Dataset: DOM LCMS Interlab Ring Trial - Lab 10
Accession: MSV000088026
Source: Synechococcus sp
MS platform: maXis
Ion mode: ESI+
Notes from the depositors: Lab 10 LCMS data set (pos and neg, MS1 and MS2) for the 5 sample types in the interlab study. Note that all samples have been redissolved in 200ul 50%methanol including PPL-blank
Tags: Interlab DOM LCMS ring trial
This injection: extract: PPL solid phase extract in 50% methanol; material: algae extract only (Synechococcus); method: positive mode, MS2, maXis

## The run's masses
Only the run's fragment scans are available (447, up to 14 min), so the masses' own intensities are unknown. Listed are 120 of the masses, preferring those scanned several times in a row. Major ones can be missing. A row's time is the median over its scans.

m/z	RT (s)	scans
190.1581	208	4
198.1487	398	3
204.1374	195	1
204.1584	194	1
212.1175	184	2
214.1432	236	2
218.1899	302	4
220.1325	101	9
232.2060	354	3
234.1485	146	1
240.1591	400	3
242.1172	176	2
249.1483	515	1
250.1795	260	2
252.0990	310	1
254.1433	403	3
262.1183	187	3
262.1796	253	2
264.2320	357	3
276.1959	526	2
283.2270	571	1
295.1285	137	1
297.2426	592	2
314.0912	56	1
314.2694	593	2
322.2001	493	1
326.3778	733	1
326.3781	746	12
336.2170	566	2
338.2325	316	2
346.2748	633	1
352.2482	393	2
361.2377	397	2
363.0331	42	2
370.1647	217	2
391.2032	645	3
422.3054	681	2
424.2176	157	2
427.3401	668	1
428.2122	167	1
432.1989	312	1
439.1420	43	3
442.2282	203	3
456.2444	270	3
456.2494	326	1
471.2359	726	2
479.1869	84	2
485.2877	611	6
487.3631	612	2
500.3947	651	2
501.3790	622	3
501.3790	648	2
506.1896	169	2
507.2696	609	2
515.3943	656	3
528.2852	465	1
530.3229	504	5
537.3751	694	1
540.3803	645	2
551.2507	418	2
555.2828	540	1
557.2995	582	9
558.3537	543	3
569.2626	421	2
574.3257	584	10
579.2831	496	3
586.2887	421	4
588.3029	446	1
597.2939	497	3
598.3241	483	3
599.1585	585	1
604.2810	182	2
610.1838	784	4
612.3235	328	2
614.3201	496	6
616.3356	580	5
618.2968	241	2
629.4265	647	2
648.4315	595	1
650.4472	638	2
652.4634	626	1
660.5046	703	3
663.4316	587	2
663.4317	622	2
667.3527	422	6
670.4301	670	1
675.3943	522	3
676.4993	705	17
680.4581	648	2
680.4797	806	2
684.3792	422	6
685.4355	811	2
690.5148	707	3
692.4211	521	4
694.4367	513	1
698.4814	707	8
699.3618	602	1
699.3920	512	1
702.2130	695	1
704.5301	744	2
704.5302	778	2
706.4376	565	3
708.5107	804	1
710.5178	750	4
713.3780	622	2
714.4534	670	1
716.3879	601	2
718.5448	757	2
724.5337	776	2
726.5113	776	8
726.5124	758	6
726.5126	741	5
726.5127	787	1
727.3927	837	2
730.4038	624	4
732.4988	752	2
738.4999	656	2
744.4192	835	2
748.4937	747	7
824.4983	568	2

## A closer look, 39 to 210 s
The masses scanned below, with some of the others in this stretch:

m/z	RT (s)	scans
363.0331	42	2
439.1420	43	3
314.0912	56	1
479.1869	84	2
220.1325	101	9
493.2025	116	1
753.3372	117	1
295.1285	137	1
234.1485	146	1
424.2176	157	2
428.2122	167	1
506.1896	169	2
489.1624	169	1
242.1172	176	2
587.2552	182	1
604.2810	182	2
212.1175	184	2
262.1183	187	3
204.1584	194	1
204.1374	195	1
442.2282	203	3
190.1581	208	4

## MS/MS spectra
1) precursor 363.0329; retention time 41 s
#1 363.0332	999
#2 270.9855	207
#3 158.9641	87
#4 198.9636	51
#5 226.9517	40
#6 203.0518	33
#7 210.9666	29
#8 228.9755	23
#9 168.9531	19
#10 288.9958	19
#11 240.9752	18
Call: Likely inorganic or metal-containing ion. Confidence 0.80.

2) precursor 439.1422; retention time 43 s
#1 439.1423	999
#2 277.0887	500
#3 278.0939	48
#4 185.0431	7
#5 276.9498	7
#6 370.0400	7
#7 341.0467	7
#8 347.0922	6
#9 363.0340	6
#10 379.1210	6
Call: C15H28NaO13+; most likely C15H28O13 as [M+Na]+. No structure assigned. Confidence 0.86. Likely class: Glycerolipids.
Fragment ions:
m/z 277.0887 C9H18NaO8+
m/z 439.1423 precursor

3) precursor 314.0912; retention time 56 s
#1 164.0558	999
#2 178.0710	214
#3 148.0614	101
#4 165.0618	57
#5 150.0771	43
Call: No annotation.

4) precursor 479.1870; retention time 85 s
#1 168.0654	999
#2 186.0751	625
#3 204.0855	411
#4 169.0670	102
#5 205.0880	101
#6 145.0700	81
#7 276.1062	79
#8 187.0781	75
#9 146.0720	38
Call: Likely (NAG)(NAM)-None, CC(=O)NC1C(OC2C(CO)OC(O)C(NC(C)=O)C2OC(C)C(=O)O)OC(CO)C(O)C1O or a close isomer (C19H32N2O13, [M+H-H2O]+). Confidence 0.78. Likely class: Organooxygen compounds.
Candidates, with the chance of each:
(NAG)(NAM)-None, CC(=O)NC1C(OC2C(CO)OC(O)C(NC(C)=O)C2OC(C)C(=O)O)OC(CO)C(O)C1O as [M+H-H2O]+ (0.47)
(NAG)(anNAM)-None, CC(=O)NC1C(OC2C3COC(O3)C(NC(C)=O)C2OC(C)C(=O)O)OC(CO)C(O)C1O as [M+H]+ (0.07)
CC(=O)NC(C=O)C(OC(=O)C(C)OC1C(O)C(CO)OC(O)C1NC(C)=O)C(O)C(O)CO as [M+H-H2O]+ (0.05)
beta-MurNAc-(1->4)-GlcpNAc, CC(=O)NC1C(O)OC(CO)C(OC2OC(CO)C(O)C(OC(C)C(=O)O)C2NC(C)=O)C1O as [M+H-H2O]+ (0.03)
something else (0.38)
Fragment ions:
m/z 168.0654 C8H10NO3+
m/z 186.0751 C8H12NO4+
m/z 204.0855 C8H14NO5+
m/z 276.1062 C11H18NO7+

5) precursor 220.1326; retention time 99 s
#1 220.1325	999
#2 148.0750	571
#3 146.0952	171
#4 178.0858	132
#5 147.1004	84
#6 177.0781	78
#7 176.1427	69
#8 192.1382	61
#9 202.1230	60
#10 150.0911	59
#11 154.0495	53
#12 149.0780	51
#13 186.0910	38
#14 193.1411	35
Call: C13H18NO2+; most likely C13H17NO2 as [M+H]+. No structure assigned. Confidence 0.73.
Fragment ions:
m/z 146.0952 C10H12N+ loss of C3H6O2
m/z 148.0750 C9H10NO+ loss of C4H8O
m/z 150.0911 C9H12NO+ loss of C4H6O
m/z 176.1427 C12H18N+ loss of CO2
m/z 177.0781 C10H11NO2+•
m/z 178.0858 C10H12NO2+ loss of C3H6
m/z 186.0910 C12H12NO+
m/z 192.1382 C12H18NO+ loss of CO
m/z 202.1230 C13H16NO+ loss of H2O
m/z 220.1325 precursor

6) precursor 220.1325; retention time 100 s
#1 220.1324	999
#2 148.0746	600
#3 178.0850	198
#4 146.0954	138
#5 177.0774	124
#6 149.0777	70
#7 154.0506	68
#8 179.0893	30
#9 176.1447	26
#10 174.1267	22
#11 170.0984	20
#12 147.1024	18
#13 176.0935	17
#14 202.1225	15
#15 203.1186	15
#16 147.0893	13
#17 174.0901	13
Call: C13H18NO2+; most likely C13H17NO2 as [M+H]+. No structure assigned. Confidence 0.74.
Fragment ions:
m/z 146.0954 C10H12N+ loss of C3H6O2
m/z 148.0746 C9H10NO+ loss of C4H8O
m/z 177.0774 C10H11NO2+•
m/z 178.0850 C10H12NO2+ loss of C3H6
m/z 220.1324 precursor

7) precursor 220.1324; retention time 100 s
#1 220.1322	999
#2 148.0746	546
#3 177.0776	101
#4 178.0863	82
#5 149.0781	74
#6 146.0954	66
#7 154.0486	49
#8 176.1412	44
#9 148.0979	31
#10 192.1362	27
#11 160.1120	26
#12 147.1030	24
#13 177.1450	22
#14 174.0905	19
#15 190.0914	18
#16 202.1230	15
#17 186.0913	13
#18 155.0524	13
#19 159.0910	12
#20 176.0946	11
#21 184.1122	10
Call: C13H18NO2+; most likely C13H17NO2 as [M+H]+. No structure assigned. Confidence 0.74.
Fragment ions:
m/z 146.0954 C10H12N+ loss of C3H6O2
m/z 148.0746 C9H10NO+ loss of C4H8O
m/z 160.1120 C11H14N+ loss of C2H4O2
m/z 177.0776 C10H11NO2+•
m/z 178.0863 C10H12NO2+ loss of C3H6
m/z 220.1322 precursor

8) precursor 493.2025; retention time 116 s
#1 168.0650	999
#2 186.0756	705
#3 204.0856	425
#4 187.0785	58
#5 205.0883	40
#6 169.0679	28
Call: Best ion formula, uncertain: C20H33N2O12+. Confidence 0.80.
Fragment ions:
m/z 168.0650 C8H10NO3+
m/z 186.0756 C8H12NO4+
m/z 204.0856 C8H14NO5+

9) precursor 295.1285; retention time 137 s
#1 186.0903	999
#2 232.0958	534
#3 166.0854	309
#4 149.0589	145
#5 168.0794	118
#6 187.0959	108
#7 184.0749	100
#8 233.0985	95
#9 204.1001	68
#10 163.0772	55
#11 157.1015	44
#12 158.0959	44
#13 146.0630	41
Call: [M+H]+ of C14H18N2O5; a weak lead is Glutamylphenylalanine, NC(CCC(=O)NC(Cc1ccccc1)C(=O)O)C(=O)O or something close to it. Confidence 0.65.
Candidates for C14H18N2O5 [M+H]+, with the chance of each:
Glutamylphenylalanine, NC(CCC(=O)NC(Cc1ccccc1)C(=O)O)C(=O)O (0.48)
NC(=O)CCC(NC(Cc1ccccc1)C(=O)O)C(=O)O (0.03)
something else (0.49)
Fragment ions:
m/z 149.0589 C9H9O2+
m/z 157.1015 C12H13+
m/z 158.0959 C11H12N+
m/z 166.0854 C9H12NO2+
m/z 168.0794 C12H10N+
m/z 184.0749 C12H10NO+
m/z 186.0903 C12H12NO+
m/z 232.0958 C13H14NO3+ loss of CH5NO2

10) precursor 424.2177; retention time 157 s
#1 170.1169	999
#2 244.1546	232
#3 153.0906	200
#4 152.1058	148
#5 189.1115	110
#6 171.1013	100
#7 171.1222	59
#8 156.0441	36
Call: Ion formula C18H34NO10+; adduct and structure open. Confidence 0.98.
Fragment ions:
m/z 152.1058 C9H14NO+
m/z 153.0906 C9H13O2+
m/z 170.1169 C9H16NO2+
m/z 171.1013 C9H15O3+
m/z 189.1115 C9H17O4+
m/z 244.1546 C12H22NO4+

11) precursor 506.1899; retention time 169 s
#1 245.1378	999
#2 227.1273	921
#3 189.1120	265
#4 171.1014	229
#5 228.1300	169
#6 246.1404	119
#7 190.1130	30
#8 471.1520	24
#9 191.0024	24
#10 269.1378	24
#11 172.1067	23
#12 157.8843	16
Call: A weak lead: SQMG 9:1;O2, C18H32O13S, [M+NH4]+. Confidence 0.56.
Fragment ions:
m/z 171.1014 C9H15O3+
m/z 189.1120 C9H17O4+
m/z 227.1273 C12H19O4+
m/z 245.1378 C12H21O5+

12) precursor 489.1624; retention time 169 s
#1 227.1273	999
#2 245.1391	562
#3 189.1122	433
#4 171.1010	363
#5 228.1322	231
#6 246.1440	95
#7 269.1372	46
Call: Elutes with scan 11, and the two masses fit one molecule, C18H32O13S, as [M+NH4]+ there and [M+H]+ here. The ion is then C18H33O13S+.
Fragment ions:
m/z 171.1010 C9H15O3+
m/z 189.1122 C9H17O4+
m/z 227.1273 C12H19O4+
m/z 269.1372 C14H21O5+

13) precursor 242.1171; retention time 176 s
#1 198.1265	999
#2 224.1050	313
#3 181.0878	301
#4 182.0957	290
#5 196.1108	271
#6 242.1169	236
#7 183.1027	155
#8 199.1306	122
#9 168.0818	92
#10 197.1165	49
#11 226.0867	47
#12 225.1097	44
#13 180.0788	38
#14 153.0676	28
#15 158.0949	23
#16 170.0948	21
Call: C15H16NO2+; most likely C15H15NO2 as [M+H]+. No structure assigned. Confidence 0.97.
Fragment ions:
m/z 181.0878 C13H11N+•
m/z 182.0957 C13H12N+ loss of C2H4O2
m/z 183.1027 C13H13N+•
m/z 196.1108 C14H14N+ loss of CH2O2
m/z 198.1265 C14H16N+ loss of CO2
m/z 226.0867 C14H12NO2+ loss of CH4
m/z 242.1169 precursor

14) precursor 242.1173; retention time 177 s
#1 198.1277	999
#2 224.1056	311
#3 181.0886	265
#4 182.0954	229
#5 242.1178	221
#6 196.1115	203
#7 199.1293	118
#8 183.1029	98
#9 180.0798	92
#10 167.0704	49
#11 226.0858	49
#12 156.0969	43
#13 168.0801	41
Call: C15H16NO2+; most likely C15H15NO2 as [M+H]+. No structure assigned. Confidence 0.97.
Fragment ions:
m/z 168.0801 C12H10N+ loss of C3H6O2
m/z 180.0798 C13H10N+ loss of C2H6O2
m/z 181.0886 C13H11N+•
m/z 182.0954 C13H12N+ loss of C2H4O2
m/z 196.1115 C14H14N+ loss of CH2O2
m/z 198.1277 C14H16N+ loss of CO2
m/z 224.1056 C15H14NO+ loss of H2O
m/z 226.0858 C14H12NO2+ loss of CH4
m/z 242.1178 precursor

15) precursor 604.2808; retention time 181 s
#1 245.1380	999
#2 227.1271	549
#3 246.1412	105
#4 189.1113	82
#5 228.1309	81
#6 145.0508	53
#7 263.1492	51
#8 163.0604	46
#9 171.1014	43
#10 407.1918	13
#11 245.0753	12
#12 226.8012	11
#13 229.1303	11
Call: C24H46NO16+; most likely C24H42O16 as [M+NH4]+. No structure assigned. Confidence 0.96.
Fragment ions:
m/z 163.0604 C6H11O5+
m/z 171.1014 C9H15O3+
m/z 189.1113 C9H17O4+
m/z 227.1271 C12H19O4+
m/z 245.1380 C12H21O5+
m/z 263.1492 C12H23O6+

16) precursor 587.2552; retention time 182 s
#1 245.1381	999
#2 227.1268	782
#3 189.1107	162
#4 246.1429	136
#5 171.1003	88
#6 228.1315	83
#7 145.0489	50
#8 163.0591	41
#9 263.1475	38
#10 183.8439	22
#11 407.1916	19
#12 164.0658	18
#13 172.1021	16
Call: Appears at about the same time as scan 15, and the two masses fit one molecule, C24H42O16, as [M+NH4]+ there and [M+H]+ here. That would make the ion C24H43O16+.
Fragment ions:
m/z 145.0489 C6H9O4+
m/z 163.0591 C6H11O5+
m/z 171.1003 C9H15O3+
m/z 189.1107 C9H17O4+
m/z 227.1268 C12H19O4+
m/z 245.1381 C12H21O5+

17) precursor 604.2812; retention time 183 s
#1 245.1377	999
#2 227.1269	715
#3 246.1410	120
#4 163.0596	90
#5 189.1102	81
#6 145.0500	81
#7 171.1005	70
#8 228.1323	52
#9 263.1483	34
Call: C24H46NO16+; most likely C24H42O16 as [M+NH4]+. No structure assigned. Confidence 0.96.
Fragment ions:
m/z 145.0500 C6H9O4+
m/z 163.0596 C6H11O5+
m/z 171.1005 C9H15O3+
m/z 227.1269 C12H19O4+
m/z 245.1377 C12H21O5+

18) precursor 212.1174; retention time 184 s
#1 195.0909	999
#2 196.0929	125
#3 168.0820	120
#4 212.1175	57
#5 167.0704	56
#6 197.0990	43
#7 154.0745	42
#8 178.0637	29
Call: C13H14N3+; most likely C13H13N3 as [M+H]+. No structure assigned. A better scan would help confirm this. Confidence 0.77.
Candidates for C13H13N3 [M+H]+, with the chance of each:
1,1-diphenylguanidine, N=C(N)N(c1ccccc1)c1ccccc1 (0.09)
Trp-P-1, Cc1c(N)nc(C)c2c1[nH]c1ccccc12 (0.03)
something else (0.88)
Fragment ions:
m/z 195.0909 C13H11N2+ loss of NH3
m/z 212.1175 precursor

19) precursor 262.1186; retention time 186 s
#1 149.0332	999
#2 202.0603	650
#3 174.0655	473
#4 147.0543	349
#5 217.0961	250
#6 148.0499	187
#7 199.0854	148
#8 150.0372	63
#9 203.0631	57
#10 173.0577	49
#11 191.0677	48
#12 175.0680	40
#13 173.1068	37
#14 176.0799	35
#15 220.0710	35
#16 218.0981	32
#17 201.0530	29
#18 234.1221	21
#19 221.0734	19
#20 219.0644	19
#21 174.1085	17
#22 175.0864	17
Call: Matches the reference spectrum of Imazapyr. Formula C13H15N3O3, ion [M+H]+, structure CC(C)C1(C)N=C(c2ncccc2C(=O)O)NC1=O. No standard was run, so an isomer is possible.
Fragment ions:
m/z 147.0543 C8H7N2O+
m/z 148.0499 C7H6N3O+
m/z 149.0332 C7H5N2O2+
m/z 173.1068 C11H13N2+ loss of C2H3NO3
m/z 174.0655 C9H8N3O+ loss of C4H8O2
m/z 175.0864 C10H11N2O+ loss of C3H5NO2
m/z 199.0854 C12H11N2O+ loss of CH5NO2
m/z 202.0603 C10H8N3O2+ loss of C3H8O
m/z 217.0961 C12H13N2O2+ loss of CH3NO
m/z 220.0710 C10H10N3O3+ loss of C3H6
m/z 234.1221 C12H16N3O2+ loss of CO

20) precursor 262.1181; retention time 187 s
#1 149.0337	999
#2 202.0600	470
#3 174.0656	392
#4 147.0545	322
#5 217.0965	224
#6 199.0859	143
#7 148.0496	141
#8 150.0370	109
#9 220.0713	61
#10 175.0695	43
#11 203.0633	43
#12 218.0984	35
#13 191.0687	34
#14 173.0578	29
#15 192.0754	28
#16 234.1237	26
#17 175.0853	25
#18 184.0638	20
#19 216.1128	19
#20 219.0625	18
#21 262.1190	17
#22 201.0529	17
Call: [M+H]+, C13H15N3O3, CC(C)C1(C)N=C(c2ncccc2C(=O)O)NC1=O, Imazapyr [level 2] Isomers are not excluded.
Fragment ions:
m/z 147.0545 C8H7N2O+
m/z 148.0496 C7H6N3O+
m/z 149.0337 C7H5N2O2+
m/z 174.0656 C9H8N3O+ loss of C4H8O2
m/z 175.0853 C10H11N2O+ loss of C3H5NO2
m/z 191.0687 C11H11O3+ loss of C2H5N3
m/z 192.0754 C9H10N3O2+ loss of C4H6O
m/z 199.0859 C12H11N2O+ loss of CH5NO2
m/z 202.0600 C10H8N3O2+ loss of C3H8O
m/z 216.1128 C12H14N3O+ loss of CH2O2
m/z 217.0965 C12H13N2O2+ loss of CH3NO
m/z 220.0713 C10H10N3O3+ loss of C3H6
m/z 234.1237 C12H16N3O2+ loss of CO
m/z 262.1190 precursor

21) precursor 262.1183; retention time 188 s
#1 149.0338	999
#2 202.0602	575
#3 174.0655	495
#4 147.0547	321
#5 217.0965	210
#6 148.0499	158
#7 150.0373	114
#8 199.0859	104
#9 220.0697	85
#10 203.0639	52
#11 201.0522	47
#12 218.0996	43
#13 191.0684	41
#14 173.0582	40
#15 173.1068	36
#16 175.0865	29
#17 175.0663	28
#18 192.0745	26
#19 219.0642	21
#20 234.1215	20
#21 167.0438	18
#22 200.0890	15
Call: [M+H]+ of Imazapyr (C13H15N3O3); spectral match. CC(C)C1(C)N=C(c2ncccc2C(=O)O)NC1=O.
Fragment ions:
m/z 147.0547 C8H7N2O+
m/z 148.0499 C7H6N3O+
m/z 149.0338 C7H5N2O2+
m/z 173.1068 C11H13N2+ loss of C2H3NO3
m/z 174.0655 C9H8N3O+ loss of C4H8O2
m/z 175.0865 C10H11N2O+ loss of C3H5NO2
m/z 199.0859 C12H11N2O+ loss of CH5NO2
m/z 202.0602 C10H8N3O2+ loss of C3H8O
m/z 217.0965 C12H13N2O2+ loss of CH3NO

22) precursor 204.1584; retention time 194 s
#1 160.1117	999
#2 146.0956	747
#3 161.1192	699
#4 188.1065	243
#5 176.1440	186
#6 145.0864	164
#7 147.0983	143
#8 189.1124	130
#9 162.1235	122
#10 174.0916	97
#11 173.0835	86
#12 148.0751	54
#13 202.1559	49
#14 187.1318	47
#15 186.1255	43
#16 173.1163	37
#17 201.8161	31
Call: No annotation.

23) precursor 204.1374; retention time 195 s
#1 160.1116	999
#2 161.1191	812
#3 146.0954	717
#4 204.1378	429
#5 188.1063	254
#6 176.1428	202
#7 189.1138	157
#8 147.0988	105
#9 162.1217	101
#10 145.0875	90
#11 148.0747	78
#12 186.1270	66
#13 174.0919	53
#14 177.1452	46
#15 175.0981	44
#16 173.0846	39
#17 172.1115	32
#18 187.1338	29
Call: C13H18NO+; most likely C13H17NO as [M+H]+. No structure assigned. Confidence 0.74.
Fragment ions:
m/z 146.0954 C10H12N+ loss of C3H6O
m/z 148.0747 C9H10NO+ loss of C4H8
m/z 160.1116 C11H14N+ loss of C2H4O
m/z 161.1191 C11H15N+•
m/z 176.1428 C12H18N+ loss of CO
m/z 186.1270 C13H16N+ loss of H2O
m/z 188.1063 C12H14NO+ loss of CH4
m/z 189.1138 C12H15NO+•
m/z 204.1378 precursor

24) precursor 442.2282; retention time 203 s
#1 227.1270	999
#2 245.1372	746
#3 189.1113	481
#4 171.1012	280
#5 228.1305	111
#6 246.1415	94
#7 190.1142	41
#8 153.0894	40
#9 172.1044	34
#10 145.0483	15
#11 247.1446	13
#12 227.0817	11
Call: A weak lead: MGMG 9:1;O2, C18H32O11, [M+NH4]+. Confidence 0.76.
Fragment ions:
m/z 171.1012 C9H15O3+
m/z 189.1113 C9H17O4+
m/z 227.1270 C12H19O4+
m/z 245.1372 C12H21O5+

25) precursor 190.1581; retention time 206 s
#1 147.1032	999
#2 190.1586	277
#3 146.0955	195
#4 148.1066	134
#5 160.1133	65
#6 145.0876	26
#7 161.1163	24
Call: C13H20N+; most likely C13H19N as [M+H]+. No structure assigned. Confidence 0.96.
Candidates for C13H19N [M+H]+, with the chance of each:
2-butyl-5,6,7,8-tetrahydroquinoline, CCCCc1ccc2c(n1)CCCC2 (0.11)
something else (0.89)
Fragment ions:
m/z 146.0955 C10H12N+ loss of C3H8
m/z 147.1032 C10H13N+•
m/z 190.1586 precursor

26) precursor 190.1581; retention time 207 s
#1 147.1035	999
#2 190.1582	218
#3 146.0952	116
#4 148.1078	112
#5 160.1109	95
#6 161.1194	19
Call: C13H20N+; most likely C13H19N as [M+H]+. No structure assigned. Confidence 0.96.
Candidates for C13H19N [M+H]+, with the chance of each:
2-butyl-5,6,7,8-tetrahydroquinoline, CCCCc1ccc2c(n1)CCCC2 (0.11)
something else (0.89)
Fragment ions:
m/z 146.0952 C10H12N+ loss of C3H8
m/z 147.1035 C10H13N+•
m/z 160.1109 C11H14N+ loss of C2H6
m/z 190.1582 precursor

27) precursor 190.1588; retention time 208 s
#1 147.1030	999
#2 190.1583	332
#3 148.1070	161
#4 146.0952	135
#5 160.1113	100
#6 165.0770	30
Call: C13H20N+; most likely C13H19N as [M+H]+. No structure assigned. Confidence 0.96.
Candidates for C13H19N [M+H]+, with the chance of each:
2-butyl-5,6,7,8-tetrahydroquinoline, CCCCc1ccc2c(n1)CCCC2 (0.11)
something else (0.89)
Fragment ions:
m/z 146.0952 C10H12N+ loss of C3H8
m/z 147.1030 C10H13N+•
m/z 160.1113 C11H14N+ loss of C2H6
m/z 190.1583 precursor

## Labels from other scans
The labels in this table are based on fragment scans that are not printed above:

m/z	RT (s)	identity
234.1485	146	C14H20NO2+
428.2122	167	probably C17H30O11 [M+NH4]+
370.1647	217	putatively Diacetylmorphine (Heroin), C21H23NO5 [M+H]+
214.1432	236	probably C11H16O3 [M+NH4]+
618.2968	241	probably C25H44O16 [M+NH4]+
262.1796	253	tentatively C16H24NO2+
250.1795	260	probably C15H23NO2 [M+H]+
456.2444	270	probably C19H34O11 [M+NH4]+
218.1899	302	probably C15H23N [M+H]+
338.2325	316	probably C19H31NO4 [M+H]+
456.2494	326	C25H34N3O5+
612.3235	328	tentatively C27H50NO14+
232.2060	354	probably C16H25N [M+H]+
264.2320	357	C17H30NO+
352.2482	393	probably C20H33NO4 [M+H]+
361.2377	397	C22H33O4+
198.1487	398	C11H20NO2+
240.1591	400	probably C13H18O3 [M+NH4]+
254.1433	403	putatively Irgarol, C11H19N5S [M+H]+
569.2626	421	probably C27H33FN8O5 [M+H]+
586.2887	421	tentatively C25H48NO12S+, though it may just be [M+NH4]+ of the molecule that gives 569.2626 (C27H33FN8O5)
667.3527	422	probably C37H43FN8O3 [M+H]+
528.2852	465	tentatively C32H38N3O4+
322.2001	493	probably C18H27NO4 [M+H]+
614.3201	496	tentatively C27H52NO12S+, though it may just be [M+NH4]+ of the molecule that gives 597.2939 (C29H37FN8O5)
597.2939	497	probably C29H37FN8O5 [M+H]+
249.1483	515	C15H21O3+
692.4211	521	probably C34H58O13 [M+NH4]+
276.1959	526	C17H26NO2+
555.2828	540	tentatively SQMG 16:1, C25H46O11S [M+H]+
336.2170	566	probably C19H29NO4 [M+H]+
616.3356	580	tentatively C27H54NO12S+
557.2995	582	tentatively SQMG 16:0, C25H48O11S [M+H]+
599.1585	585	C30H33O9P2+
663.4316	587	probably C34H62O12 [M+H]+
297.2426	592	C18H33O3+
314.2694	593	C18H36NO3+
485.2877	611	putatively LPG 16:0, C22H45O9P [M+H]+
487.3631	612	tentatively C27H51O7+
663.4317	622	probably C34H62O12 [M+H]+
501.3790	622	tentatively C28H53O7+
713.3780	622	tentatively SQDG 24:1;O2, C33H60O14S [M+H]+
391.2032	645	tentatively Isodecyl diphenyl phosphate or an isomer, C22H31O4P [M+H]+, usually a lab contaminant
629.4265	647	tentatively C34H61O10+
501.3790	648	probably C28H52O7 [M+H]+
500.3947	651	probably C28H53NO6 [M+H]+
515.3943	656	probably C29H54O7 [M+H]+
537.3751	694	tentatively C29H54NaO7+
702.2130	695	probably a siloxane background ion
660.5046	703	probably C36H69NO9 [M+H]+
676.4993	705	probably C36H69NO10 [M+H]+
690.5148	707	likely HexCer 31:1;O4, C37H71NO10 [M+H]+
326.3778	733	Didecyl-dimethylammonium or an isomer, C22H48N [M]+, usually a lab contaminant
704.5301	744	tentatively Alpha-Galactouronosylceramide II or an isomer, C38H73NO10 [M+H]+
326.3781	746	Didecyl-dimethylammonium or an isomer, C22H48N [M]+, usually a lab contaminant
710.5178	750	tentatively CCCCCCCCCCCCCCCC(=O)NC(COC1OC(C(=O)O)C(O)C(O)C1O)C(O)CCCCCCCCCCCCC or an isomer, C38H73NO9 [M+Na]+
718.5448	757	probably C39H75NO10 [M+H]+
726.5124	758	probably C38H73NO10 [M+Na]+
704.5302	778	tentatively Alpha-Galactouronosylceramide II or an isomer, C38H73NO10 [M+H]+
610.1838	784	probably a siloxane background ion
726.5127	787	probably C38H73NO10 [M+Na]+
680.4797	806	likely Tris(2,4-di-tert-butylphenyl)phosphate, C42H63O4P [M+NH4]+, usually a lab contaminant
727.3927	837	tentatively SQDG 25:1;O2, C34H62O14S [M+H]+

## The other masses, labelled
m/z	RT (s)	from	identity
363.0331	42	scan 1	probably an inorganic or metal-containing ion
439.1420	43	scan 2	probably C15H28O13 [M+Na]+
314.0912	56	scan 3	unknown
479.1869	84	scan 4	likely (NAG)(NAM)-None or an isomer, C19H32N2O13 [M+H-H2O]+
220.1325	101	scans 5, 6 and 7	probably C13H17NO2 [M+H]+
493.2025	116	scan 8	tentatively C20H33N2O12+
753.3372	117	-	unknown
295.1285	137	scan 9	tentatively Glutamylphenylalanine or an isomer, C14H18N2O5 [M+H]+
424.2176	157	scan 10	C18H34NO10+
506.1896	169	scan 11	tentatively SQMG 9:1;O2, C18H32O13S [M+NH4]+
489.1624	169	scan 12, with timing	probably [M+H]+ of the molecule that gives 506.1896 (tentatively SQMG 9:1;O2)
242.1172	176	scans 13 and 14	probably C15H15NO2 [M+H]+
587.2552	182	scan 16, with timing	probably [M+H]+ of the molecule that gives 604.2810 (C24H42O16)
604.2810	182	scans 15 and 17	probably C24H42O16 [M+NH4]+
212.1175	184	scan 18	probably C13H13N3 [M+H]+
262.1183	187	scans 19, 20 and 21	putatively Imazapyr, C13H15N3O3 [M+H]+
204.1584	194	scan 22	unknown
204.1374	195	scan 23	probably C13H17NO [M+H]+
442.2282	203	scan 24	tentatively MGMG 9:1;O2, C18H32O11 [M+NH4]+
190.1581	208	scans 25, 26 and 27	probably C13H19N [M+H]+
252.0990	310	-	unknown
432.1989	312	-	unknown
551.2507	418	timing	probably [M+H-H2O]+ of the molecule that gives 569.2626 (C27H33FN8O5)
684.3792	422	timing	probably [M+NH4]+ of the molecule that gives 667.3527 (C37H43FN8O3)
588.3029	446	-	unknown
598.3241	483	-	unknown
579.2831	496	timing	probably [M+H-H2O]+ of the molecule that gives 597.2939 (C29H37FN8O5)
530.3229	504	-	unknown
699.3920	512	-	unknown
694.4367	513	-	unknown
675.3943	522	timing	probably [M+H]+ of the molecule that gives 692.4211 (C34H58O13)
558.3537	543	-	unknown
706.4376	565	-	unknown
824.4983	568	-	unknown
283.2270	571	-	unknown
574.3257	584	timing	probably [M+NH4]+ of the molecule that gives 557.2995 (tentatively SQMG 16:0)
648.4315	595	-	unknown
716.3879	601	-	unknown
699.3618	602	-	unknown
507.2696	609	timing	probably [M+Na]+ of the molecule that gives 485.2877 (putatively LPG 16:0)
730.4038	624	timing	probably [M+NH4]+ of the molecule that gives 713.3780 (tentatively SQDG 24:1;O2)
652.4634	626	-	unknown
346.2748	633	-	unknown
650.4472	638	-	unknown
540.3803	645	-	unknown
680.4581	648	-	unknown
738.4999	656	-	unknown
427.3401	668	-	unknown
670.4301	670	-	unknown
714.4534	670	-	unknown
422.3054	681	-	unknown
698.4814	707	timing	probably [M+Na]+ of the molecule that gives 676.4993 (C36H69NO10)
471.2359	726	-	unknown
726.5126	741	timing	probably [M+Na]+ of the molecule that gives 704.5301 (tentatively Alpha-Galactouronosylceramide II or an isomer)
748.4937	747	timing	probably [M+2Na-H]+ of the molecule that gives 704.5301 (tentatively Alpha-Galactouronosylceramide II or an isomer)
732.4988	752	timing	probably [M+2Na-H]+ of the molecule that gives 710.5178 (C38H73NO9)
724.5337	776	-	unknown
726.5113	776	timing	probably [M+Na]+ of the molecule that gives 704.5302 (tentatively Alpha-Galactouronosylceramide II or an isomer)
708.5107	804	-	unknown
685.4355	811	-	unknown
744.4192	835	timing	probably [M+NH4]+ of the molecule that gives 727.3927 (tentatively SQDG 25:1;O2)

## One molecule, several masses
- At 169 s, 2 masses probably come from one molecule, tentatively SQMG 9:1;O2 (C18H32O13S): 506.1896 [M+NH4]+ and 489.1624 [M+H]+.
- At 182 s, 2 masses probably come from one molecule, C24H42O16: 604.2810 [M+NH4]+ and 587.2552 [M+H]+.
- At 421 s, 2 masses probably come from one molecule, C27H33FN8O5: 569.2626 [M+H]+ and 551.2507 [M+H-H2O]+.
- At 422 s, 2 masses probably come from one molecule, C37H43FN8O3: 667.3527 [M+H]+ and 684.3792 [M+NH4]+.
- At 497 s, 2 masses probably come from one molecule, C29H37FN8O5: 597.2939 [M+H]+ and 579.2831 [M+H-H2O]+.
- At 521 s, 2 masses probably come from one molecule, C34H58O13: 692.4211 [M+NH4]+ and 675.3943 [M+H]+.
- At 582 s, 2 masses probably come from one molecule, tentatively SQMG 16:0 (C25H48O11S): 557.2995 [M+H]+ and 574.3257 [M+NH4]+.
- At 611 s, 2 masses probably come from one molecule, putatively LPG 16:0 (C22H45O9P): 485.2877 [M+H]+ and 507.2696 [M+Na]+.
- At 622 s, 2 masses probably come from one molecule, tentatively SQDG 24:1;O2 (C33H60O14S): 713.3780 [M+H]+ and 730.4038 [M+NH4]+.
- At 705 s, 2 masses probably come from one molecule, C36H69NO10: 676.4993 [M+H]+ and 698.4814 [M+Na]+.
- At 744 s, 3 masses probably come from one molecule, tentatively Alpha-Galactouronosylceramide II or an isomer (C38H73NO10): 704.5301 [M+H]+, 726.5126 [M+Na]+ and 748.4937 [M+2Na-H]+.
- At 750 s, 2 masses probably come from one molecule, tentatively CCCCCCCCCCCCCCCC(=O)NC(COC1OC(C(=O)O)C(O)C(O)C1O)C(O)CCCCCCCCCCCCC or an isomer (C38H73NO9): 710.5178 [M+Na]+ and 732.4988 [M+2Na-H]+.
- At 778 s, 2 masses probably come from one molecule, tentatively Alpha-Galactouronosylceramide II or an isomer (C38H73NO10): 704.5302 [M+H]+ and 726.5113 [M+Na]+.
- At 837 s, 2 masses probably come from one molecule, tentatively SQDG 25:1;O2 (C34H62O14S): 727.3927 [M+H]+ and 744.4192 [M+NH4]+.